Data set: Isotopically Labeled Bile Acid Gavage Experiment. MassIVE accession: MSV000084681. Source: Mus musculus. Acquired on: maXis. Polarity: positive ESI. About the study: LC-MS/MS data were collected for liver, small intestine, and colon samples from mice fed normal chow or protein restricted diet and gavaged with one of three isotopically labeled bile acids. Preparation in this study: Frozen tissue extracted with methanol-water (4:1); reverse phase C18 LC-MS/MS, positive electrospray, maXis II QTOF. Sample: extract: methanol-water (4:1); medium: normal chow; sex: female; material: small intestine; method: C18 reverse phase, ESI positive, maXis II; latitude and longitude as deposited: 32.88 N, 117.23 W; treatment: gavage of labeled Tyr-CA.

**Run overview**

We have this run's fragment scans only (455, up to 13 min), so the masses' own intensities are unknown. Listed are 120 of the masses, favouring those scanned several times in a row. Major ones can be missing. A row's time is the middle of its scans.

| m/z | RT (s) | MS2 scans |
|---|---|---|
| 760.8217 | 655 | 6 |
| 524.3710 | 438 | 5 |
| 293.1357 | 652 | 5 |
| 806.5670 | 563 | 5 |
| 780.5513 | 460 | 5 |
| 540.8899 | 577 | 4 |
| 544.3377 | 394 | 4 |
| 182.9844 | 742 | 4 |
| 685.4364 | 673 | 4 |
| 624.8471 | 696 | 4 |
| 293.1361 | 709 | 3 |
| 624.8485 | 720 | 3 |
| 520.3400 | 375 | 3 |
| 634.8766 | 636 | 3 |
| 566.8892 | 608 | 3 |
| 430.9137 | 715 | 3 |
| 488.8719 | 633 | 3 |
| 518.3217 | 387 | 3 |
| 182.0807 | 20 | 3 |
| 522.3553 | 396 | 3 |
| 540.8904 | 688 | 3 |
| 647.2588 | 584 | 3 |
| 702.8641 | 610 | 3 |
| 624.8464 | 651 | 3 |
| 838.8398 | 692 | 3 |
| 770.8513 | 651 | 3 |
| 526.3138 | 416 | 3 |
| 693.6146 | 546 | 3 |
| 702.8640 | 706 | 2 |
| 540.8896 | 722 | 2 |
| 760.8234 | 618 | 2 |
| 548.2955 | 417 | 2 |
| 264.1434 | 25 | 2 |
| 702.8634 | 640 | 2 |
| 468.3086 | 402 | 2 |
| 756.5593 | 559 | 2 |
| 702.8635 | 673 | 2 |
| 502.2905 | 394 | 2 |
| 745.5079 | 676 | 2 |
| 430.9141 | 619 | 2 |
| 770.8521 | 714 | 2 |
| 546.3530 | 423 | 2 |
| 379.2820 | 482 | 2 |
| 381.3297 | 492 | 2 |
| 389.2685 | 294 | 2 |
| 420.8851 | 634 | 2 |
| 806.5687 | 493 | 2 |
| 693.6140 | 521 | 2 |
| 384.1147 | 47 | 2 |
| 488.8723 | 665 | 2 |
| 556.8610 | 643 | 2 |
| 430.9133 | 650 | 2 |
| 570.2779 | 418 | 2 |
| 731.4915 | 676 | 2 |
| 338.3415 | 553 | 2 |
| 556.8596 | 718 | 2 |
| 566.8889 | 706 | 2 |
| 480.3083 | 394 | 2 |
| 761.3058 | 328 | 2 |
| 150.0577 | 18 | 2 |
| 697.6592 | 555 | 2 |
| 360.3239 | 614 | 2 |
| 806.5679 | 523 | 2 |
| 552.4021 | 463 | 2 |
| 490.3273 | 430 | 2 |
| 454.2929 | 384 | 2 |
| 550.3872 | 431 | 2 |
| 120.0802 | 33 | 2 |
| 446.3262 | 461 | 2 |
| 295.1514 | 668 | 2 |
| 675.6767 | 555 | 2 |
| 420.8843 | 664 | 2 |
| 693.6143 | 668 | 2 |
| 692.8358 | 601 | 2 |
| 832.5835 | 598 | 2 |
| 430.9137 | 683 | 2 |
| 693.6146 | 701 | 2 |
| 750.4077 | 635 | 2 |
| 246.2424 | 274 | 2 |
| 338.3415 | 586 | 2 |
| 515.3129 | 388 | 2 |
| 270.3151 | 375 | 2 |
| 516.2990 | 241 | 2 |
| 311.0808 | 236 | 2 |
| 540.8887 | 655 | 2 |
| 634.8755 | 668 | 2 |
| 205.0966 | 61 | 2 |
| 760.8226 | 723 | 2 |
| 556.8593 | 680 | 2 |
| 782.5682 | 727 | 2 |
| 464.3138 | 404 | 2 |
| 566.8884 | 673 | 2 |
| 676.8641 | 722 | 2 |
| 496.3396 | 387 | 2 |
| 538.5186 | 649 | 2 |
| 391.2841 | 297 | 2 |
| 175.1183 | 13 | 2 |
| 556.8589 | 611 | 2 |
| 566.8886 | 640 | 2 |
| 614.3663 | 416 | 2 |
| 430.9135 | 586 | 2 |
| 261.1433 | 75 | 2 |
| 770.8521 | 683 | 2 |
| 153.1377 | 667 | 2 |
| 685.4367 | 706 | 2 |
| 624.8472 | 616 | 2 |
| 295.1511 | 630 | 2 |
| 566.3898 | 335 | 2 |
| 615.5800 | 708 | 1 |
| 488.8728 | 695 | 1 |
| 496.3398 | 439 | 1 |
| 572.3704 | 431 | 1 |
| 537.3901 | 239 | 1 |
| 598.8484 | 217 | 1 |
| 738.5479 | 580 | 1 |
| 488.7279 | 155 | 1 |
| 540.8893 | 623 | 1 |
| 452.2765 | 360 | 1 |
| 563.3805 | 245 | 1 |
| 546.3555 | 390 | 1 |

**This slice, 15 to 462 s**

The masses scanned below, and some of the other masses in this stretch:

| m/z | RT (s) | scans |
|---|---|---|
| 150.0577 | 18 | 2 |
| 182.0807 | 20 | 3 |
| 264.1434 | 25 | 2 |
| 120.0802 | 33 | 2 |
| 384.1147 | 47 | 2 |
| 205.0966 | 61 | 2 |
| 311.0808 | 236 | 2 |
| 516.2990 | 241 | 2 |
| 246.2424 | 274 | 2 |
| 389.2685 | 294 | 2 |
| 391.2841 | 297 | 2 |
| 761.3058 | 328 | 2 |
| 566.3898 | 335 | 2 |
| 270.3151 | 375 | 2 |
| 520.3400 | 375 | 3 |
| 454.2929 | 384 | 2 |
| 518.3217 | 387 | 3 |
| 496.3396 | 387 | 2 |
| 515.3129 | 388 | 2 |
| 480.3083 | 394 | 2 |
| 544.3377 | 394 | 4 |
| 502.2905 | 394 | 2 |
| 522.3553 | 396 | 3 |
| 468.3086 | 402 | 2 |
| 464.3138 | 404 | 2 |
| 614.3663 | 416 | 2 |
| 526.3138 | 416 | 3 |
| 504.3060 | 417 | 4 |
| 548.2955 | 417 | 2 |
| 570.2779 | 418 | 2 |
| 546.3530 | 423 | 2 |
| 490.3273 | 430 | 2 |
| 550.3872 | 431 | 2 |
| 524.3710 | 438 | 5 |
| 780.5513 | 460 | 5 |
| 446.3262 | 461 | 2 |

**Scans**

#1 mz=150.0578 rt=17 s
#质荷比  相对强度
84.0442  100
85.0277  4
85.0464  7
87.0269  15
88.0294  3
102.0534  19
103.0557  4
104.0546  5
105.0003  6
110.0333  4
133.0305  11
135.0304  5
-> The ion is C5H12NO2S+. A better scan would help confirm this.
Peaks:
84.0442 C4H6NO+
85.0277 C4H5O2+
87.0269 C4H7S+
105.0003 C3H5O2S+
133.0305 C5H9O2S+

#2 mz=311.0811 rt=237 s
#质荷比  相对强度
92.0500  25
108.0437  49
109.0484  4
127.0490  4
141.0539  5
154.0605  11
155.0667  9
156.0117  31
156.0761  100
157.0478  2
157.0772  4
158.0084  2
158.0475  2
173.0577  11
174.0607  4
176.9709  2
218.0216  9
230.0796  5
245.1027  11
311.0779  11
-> [M+H]+ of C12H14N4O4S, probably Sulfadimethoxine, COc1cc(NS(=O)(=O)c2ccc(N)cc2)nc(OC)n1. Likely class: Benzene and substituted derivatives.
Peaks:
92.0500 C6H6N+ (*c1ccc(N)cc1)
108.0437 C6H6NO+
141.0539 C7H9O3+
154.0605 C6H8N3O2+ (*Nc1cc(OC)nc(OC)n1)
156.0761 C6H10N3O2+ (*Nc1cc(OC)nc(OC)n1)
173.0577 C9H7N3O+•
218.0216 C6H8N3O4S+ (*S(=O)(=O)Nc1cc(OC)nc(OC)n1)
245.1027 C12H13N4O2+
311.0779 precursor
Chance of each structure for C12H14N4O4S [M+H]+:
Sulfadimethoxine, COc1cc(NS(=O)(=O)c2ccc(N)cc2)nc(OC)n1 (0.78)
sulphamoprine, COc1cc(OC)nc(NS(=O)(=O)c2ccc(N)cc2)n1 (0.09)
Sulfadoxine, COc1ncnc(NS(=O)(=O)c2ccc(N)cc2)c1OC (0.05)
not listed (0.08)

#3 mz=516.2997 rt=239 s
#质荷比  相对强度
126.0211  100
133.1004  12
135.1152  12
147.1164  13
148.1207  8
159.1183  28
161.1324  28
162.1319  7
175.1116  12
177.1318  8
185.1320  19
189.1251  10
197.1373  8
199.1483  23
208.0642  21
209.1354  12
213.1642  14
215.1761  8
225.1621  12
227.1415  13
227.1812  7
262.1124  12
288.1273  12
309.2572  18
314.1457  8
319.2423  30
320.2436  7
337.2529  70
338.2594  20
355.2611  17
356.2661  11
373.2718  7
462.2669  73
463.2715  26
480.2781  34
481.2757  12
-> Ion C26H46NO7S+, likely [M+H]+ of C26H45NO7S; structure open. Likely class: Steroids and steroid derivatives.
Peaks:
126.0211 C2H8NO3S+
133.1004 C10H13+
147.1164 C11H15+
161.1324 C12H17+
175.1116 C12H15O+
185.1320 C14H17+
209.1354 C13H21S+
225.1621 C17H21+
227.1415 C16H19O+
227.1812 C14H27S+
309.2572 C23H33+
319.2423 C21H35S+
337.2529 C21H37OS+
338.2594 C24H34O+•
355.2611 C24H35O2+
373.2718 C24H37O3+
462.2669 C26H40NO4S+
Chance of each structure for C26H45NO7S [M+H]+:
taurohyocholic acid, CC(CCC(=O)NCCS(=O)(=O)O)C1CCC2C3C(O)C(O)C4CC(O)CCC4(C)C3CCC12C (0.20)
CC(CCC(=O)O)C1CCC2C3C(O)CC4CC(NCCS(=O)(=O)O)CCC4(C)C3CC(O)C12C (0.10)
CC(CCC(=O)NCCS(=O)(=O)O)C1CCC2C3(O)CCC4CC(O)CCC4(C)C3CC(O)C12C (0.04)
not listed (0.66)

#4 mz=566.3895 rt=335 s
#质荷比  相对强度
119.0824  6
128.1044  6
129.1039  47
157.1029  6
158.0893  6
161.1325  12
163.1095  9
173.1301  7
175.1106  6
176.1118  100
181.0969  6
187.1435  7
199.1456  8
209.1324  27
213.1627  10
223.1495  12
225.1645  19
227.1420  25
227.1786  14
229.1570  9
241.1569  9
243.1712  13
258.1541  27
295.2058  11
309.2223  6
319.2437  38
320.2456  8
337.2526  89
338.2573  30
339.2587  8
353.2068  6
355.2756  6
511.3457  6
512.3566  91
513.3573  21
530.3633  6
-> Precursor loses 3 H2O to 512.3566. By mass alone: 161.1325 C12H17+. No confident formula. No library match.

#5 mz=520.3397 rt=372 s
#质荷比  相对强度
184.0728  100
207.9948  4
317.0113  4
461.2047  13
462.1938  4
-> Likely the lipid LPC 18:2 (C26H50NO7P, [M+H]+).
Peaks:
184.0728 C5H15NO4P+

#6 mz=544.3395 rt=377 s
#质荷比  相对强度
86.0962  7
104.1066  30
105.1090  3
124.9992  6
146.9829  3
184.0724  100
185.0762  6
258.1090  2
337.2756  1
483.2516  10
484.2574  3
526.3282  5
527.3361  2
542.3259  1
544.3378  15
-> Likely the lipid LPC 20:4 (C28H50NO7P, [M+H]+).
Peaks:
86.0962 C5H12N+
104.1066 C5H14NO+
124.9992 C2H6O4P+
184.0724 C5H15NO4P+
526.3282 C28H49NO6P+
544.3378 precursor

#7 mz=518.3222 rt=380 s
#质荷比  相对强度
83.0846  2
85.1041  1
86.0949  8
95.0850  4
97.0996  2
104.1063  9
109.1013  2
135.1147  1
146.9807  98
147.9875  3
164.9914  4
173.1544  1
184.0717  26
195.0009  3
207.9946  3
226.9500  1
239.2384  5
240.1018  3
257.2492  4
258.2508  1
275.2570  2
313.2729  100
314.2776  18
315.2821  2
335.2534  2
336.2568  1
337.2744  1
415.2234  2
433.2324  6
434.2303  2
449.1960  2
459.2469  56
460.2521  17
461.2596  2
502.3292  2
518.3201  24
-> A weak lead: LPC 16:0, C24H50NO7P, [M+Na]+.
Peaks:
104.1063 C5H14NO+
146.9807 C2H5NaO4P+
313.2729 C19H37O3+
433.2324 C19H39NaO7P+
459.2469 C21H41NaO7P+
518.3201 precursor

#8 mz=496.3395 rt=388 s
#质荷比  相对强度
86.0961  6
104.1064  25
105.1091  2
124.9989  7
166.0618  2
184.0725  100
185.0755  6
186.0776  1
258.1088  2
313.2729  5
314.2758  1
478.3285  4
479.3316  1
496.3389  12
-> Comes out with scan 7, and the two masses fit one molecule, C24H50NO7P, as [M+Na]+ there and [M+H]+ here. Lipid: LPC 16:0 (C24H50NO7P, [M+H]+).
Peaks:
86.0961 C5H12N+
104.1064 C5H14NO+
124.9989 C2H6O4P+
184.0725 C5H15NO4P+
313.2729 C19H37O3+
478.3285 C24H49NO6P+
496.3389 precursor

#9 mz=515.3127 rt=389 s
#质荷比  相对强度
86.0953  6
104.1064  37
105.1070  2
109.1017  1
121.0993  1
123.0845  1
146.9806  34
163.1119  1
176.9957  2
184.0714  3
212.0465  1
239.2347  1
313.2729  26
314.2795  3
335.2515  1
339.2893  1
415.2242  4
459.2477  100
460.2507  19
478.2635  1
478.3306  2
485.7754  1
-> Precursor loses C4H8 to 459.2477. By mass alone: 104.1064 C5H14NO+, 86.0953 C5H12N+. Possible markers: 104.1064 (choline). No confident formula. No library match.

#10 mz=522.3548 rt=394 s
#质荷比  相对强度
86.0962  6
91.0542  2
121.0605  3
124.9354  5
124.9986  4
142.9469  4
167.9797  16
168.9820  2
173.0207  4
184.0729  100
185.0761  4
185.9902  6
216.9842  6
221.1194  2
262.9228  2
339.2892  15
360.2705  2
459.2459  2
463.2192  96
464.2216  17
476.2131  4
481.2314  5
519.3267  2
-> The ion is C26H53NO7P+. Much of the strong signal is not assigned to this ion.

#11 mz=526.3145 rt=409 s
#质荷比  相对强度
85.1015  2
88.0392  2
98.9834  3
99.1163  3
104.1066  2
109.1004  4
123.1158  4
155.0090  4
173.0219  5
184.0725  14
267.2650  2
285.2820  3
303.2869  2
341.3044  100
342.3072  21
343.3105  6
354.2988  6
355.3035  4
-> A weak lead: LPS 18:0, C24H48NO9P, [M+H]+.
Peaks:
155.0090 C3H8O5P+
184.0725 C5H15NO4P+
341.3044 C21H41O3+
354.2988 C21H40NO3+

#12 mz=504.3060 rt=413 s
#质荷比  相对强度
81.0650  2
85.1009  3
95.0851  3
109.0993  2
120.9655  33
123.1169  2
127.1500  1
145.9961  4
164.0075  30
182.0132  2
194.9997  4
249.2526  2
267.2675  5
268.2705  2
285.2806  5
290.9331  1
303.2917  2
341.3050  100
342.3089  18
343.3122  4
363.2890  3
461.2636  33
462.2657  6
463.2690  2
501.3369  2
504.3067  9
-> Likely the lipid LPE 18:0 (C23H48NO7P, [M+Na]+).
Peaks:
145.9961 C2H6NNaO3P+
164.0075 C2H8NNaO4P+
267.2675 C18H35O+
341.3050 C21H41O3+
461.2636 C21H43NaO7P+
504.3067 precursor

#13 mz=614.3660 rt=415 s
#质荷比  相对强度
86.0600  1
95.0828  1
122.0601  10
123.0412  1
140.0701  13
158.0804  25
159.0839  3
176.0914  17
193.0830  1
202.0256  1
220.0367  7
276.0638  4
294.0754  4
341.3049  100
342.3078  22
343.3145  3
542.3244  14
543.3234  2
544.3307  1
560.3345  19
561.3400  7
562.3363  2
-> By mass alone: 158.0804 C7H12NO3+, 140.0701 C7H10NO2+, 122.0601 C7H8NO+. No confident formula. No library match.

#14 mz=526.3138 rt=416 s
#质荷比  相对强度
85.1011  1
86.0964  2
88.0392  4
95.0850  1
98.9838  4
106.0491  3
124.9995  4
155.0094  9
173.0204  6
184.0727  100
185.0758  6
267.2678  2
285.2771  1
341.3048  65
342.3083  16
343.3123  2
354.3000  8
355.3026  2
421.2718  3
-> A weak lead: LPS 18:0, C24H48NO9P, [M+H]+.
Peaks:
155.0094 C3H8O5P+
173.0204 C3H10O6P+
184.0727 C5H15NO4P+
341.3048 C21H41O3+
354.3000 C21H40NO3+

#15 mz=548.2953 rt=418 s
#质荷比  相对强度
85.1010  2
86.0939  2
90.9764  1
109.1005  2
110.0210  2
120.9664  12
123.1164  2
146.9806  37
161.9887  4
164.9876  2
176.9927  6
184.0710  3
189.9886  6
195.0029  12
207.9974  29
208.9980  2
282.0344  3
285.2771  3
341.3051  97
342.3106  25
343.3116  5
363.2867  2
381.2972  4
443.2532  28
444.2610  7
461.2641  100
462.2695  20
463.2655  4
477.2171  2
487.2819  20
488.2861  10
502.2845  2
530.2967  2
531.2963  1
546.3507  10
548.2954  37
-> Comes out with scan 11, and together they fit one molecule, C24H48NO9P, as [M+H]+ there and [M+Na]+ here. A weak lead: LPS 18:0, C24H48NO9P, [M+Na]+.
Peaks:
146.9806 C2H5NaO4P+
189.9886 C5H5NO5P+
195.0029 C3H9NaO6P+
207.9974 C3H8NNaO6P+
341.3051 C21H41O3+
461.2641 C23H42O7P+
548.2954 precursor

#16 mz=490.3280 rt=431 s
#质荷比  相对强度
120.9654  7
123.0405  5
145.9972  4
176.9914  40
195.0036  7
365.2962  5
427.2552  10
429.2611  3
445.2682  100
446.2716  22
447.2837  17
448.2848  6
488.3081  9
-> A weak lead: LPE O-18:0, C23H50NO6P, [M+Na]+.
Peaks:
145.9972 C2H6NNaO3P+
176.9914 C3H7NaO5P+
445.2682 C21H43NaO6P+
447.2837 C21H45NaO6P+

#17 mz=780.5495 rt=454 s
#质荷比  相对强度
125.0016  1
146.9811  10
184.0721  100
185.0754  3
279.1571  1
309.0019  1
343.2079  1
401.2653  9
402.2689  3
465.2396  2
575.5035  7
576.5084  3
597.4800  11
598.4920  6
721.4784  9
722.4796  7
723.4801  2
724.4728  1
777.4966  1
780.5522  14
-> Ion formula probably C42H80NNaO8P+. Likely class: Glycerophospholipids.
Peaks:
146.9811 C2H5NaO4P+
780.5522 precursor

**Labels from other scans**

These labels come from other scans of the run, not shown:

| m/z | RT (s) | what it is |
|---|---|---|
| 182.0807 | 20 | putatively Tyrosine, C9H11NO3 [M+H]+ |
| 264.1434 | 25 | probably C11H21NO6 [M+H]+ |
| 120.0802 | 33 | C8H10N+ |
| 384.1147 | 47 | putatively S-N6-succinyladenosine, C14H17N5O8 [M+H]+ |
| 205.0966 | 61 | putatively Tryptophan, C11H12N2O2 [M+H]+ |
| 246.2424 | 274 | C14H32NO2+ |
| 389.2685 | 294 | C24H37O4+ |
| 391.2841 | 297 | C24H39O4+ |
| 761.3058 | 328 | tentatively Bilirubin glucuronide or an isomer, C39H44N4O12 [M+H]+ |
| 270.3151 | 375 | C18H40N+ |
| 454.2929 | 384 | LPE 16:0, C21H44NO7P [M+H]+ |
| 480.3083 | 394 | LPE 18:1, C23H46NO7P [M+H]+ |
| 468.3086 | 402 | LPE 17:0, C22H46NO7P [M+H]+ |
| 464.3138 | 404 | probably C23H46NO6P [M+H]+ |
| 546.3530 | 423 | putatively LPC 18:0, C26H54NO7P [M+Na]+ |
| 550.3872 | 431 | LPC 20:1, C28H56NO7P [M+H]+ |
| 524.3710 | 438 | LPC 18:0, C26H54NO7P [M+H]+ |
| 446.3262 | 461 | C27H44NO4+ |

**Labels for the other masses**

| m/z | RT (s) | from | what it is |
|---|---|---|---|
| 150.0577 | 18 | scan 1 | probably C5H12NO2S+ |
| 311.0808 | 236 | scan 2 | likely Sulfadimethoxine, C12H14N4O4S [M+H]+, often an added standard |
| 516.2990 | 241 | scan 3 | probably C26H45NO7S [M+H]+ |
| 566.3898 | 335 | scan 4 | not assigned |
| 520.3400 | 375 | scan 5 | likely LPC 18:2, C26H50NO7P [M+H]+ |
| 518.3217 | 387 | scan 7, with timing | probably [M+Na]+ of the molecule that gives 496.3396 (LPC 16:0) |
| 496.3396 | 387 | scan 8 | LPC 16:0, C24H50NO7P [M+H]+ |
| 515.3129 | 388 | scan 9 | not assigned |
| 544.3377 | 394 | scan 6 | likely LPC 20:4, C28H50NO7P [M+H]+ |
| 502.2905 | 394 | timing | probably [M+Na]+ of the molecule that gives 480.3083 (LPE 18:1) |
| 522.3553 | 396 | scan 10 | probably C26H53NO7P+ (the spectrum may be mixed) |
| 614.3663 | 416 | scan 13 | not assigned |
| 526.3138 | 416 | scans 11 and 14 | tentatively LPS 18:0, C24H48NO9P [M+H]+ |
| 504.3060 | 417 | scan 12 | likely LPE 18:0, C23H48NO7P [M+Na]+ |
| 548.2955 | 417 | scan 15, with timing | probably [M+Na]+ of the molecule that gives 526.3138 (tentatively LPS 18:0) |
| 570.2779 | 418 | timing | probably [M+2Na-H]+ of the molecule that gives 526.3138 (tentatively LPS 18:0) |
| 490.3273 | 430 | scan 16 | tentatively LPE O-18:0, C23H50NO6P [M+Na]+ |
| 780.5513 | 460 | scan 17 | tentatively C42H80NNaO8P+ |

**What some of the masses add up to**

- At 387 s, 2 masses probably come from one molecule, LPC 16:0 (C24H50NO7P): 496.3396 [M+H]+ and 518.3217 [M+Na]+.
- At 394 s, 2 masses probably come from one molecule, LPE 18:1 (C23H46NO7P): 480.3083 [M+H]+ and 502.2905 [M+Na]+.
- At 416 s, 3 masses probably come from one molecule, tentatively LPS 18:0 (C24H48NO9P): 526.3138 [M+H]+, 548.2955 [M+Na]+ and 570.2779 [M+2Na-H]+.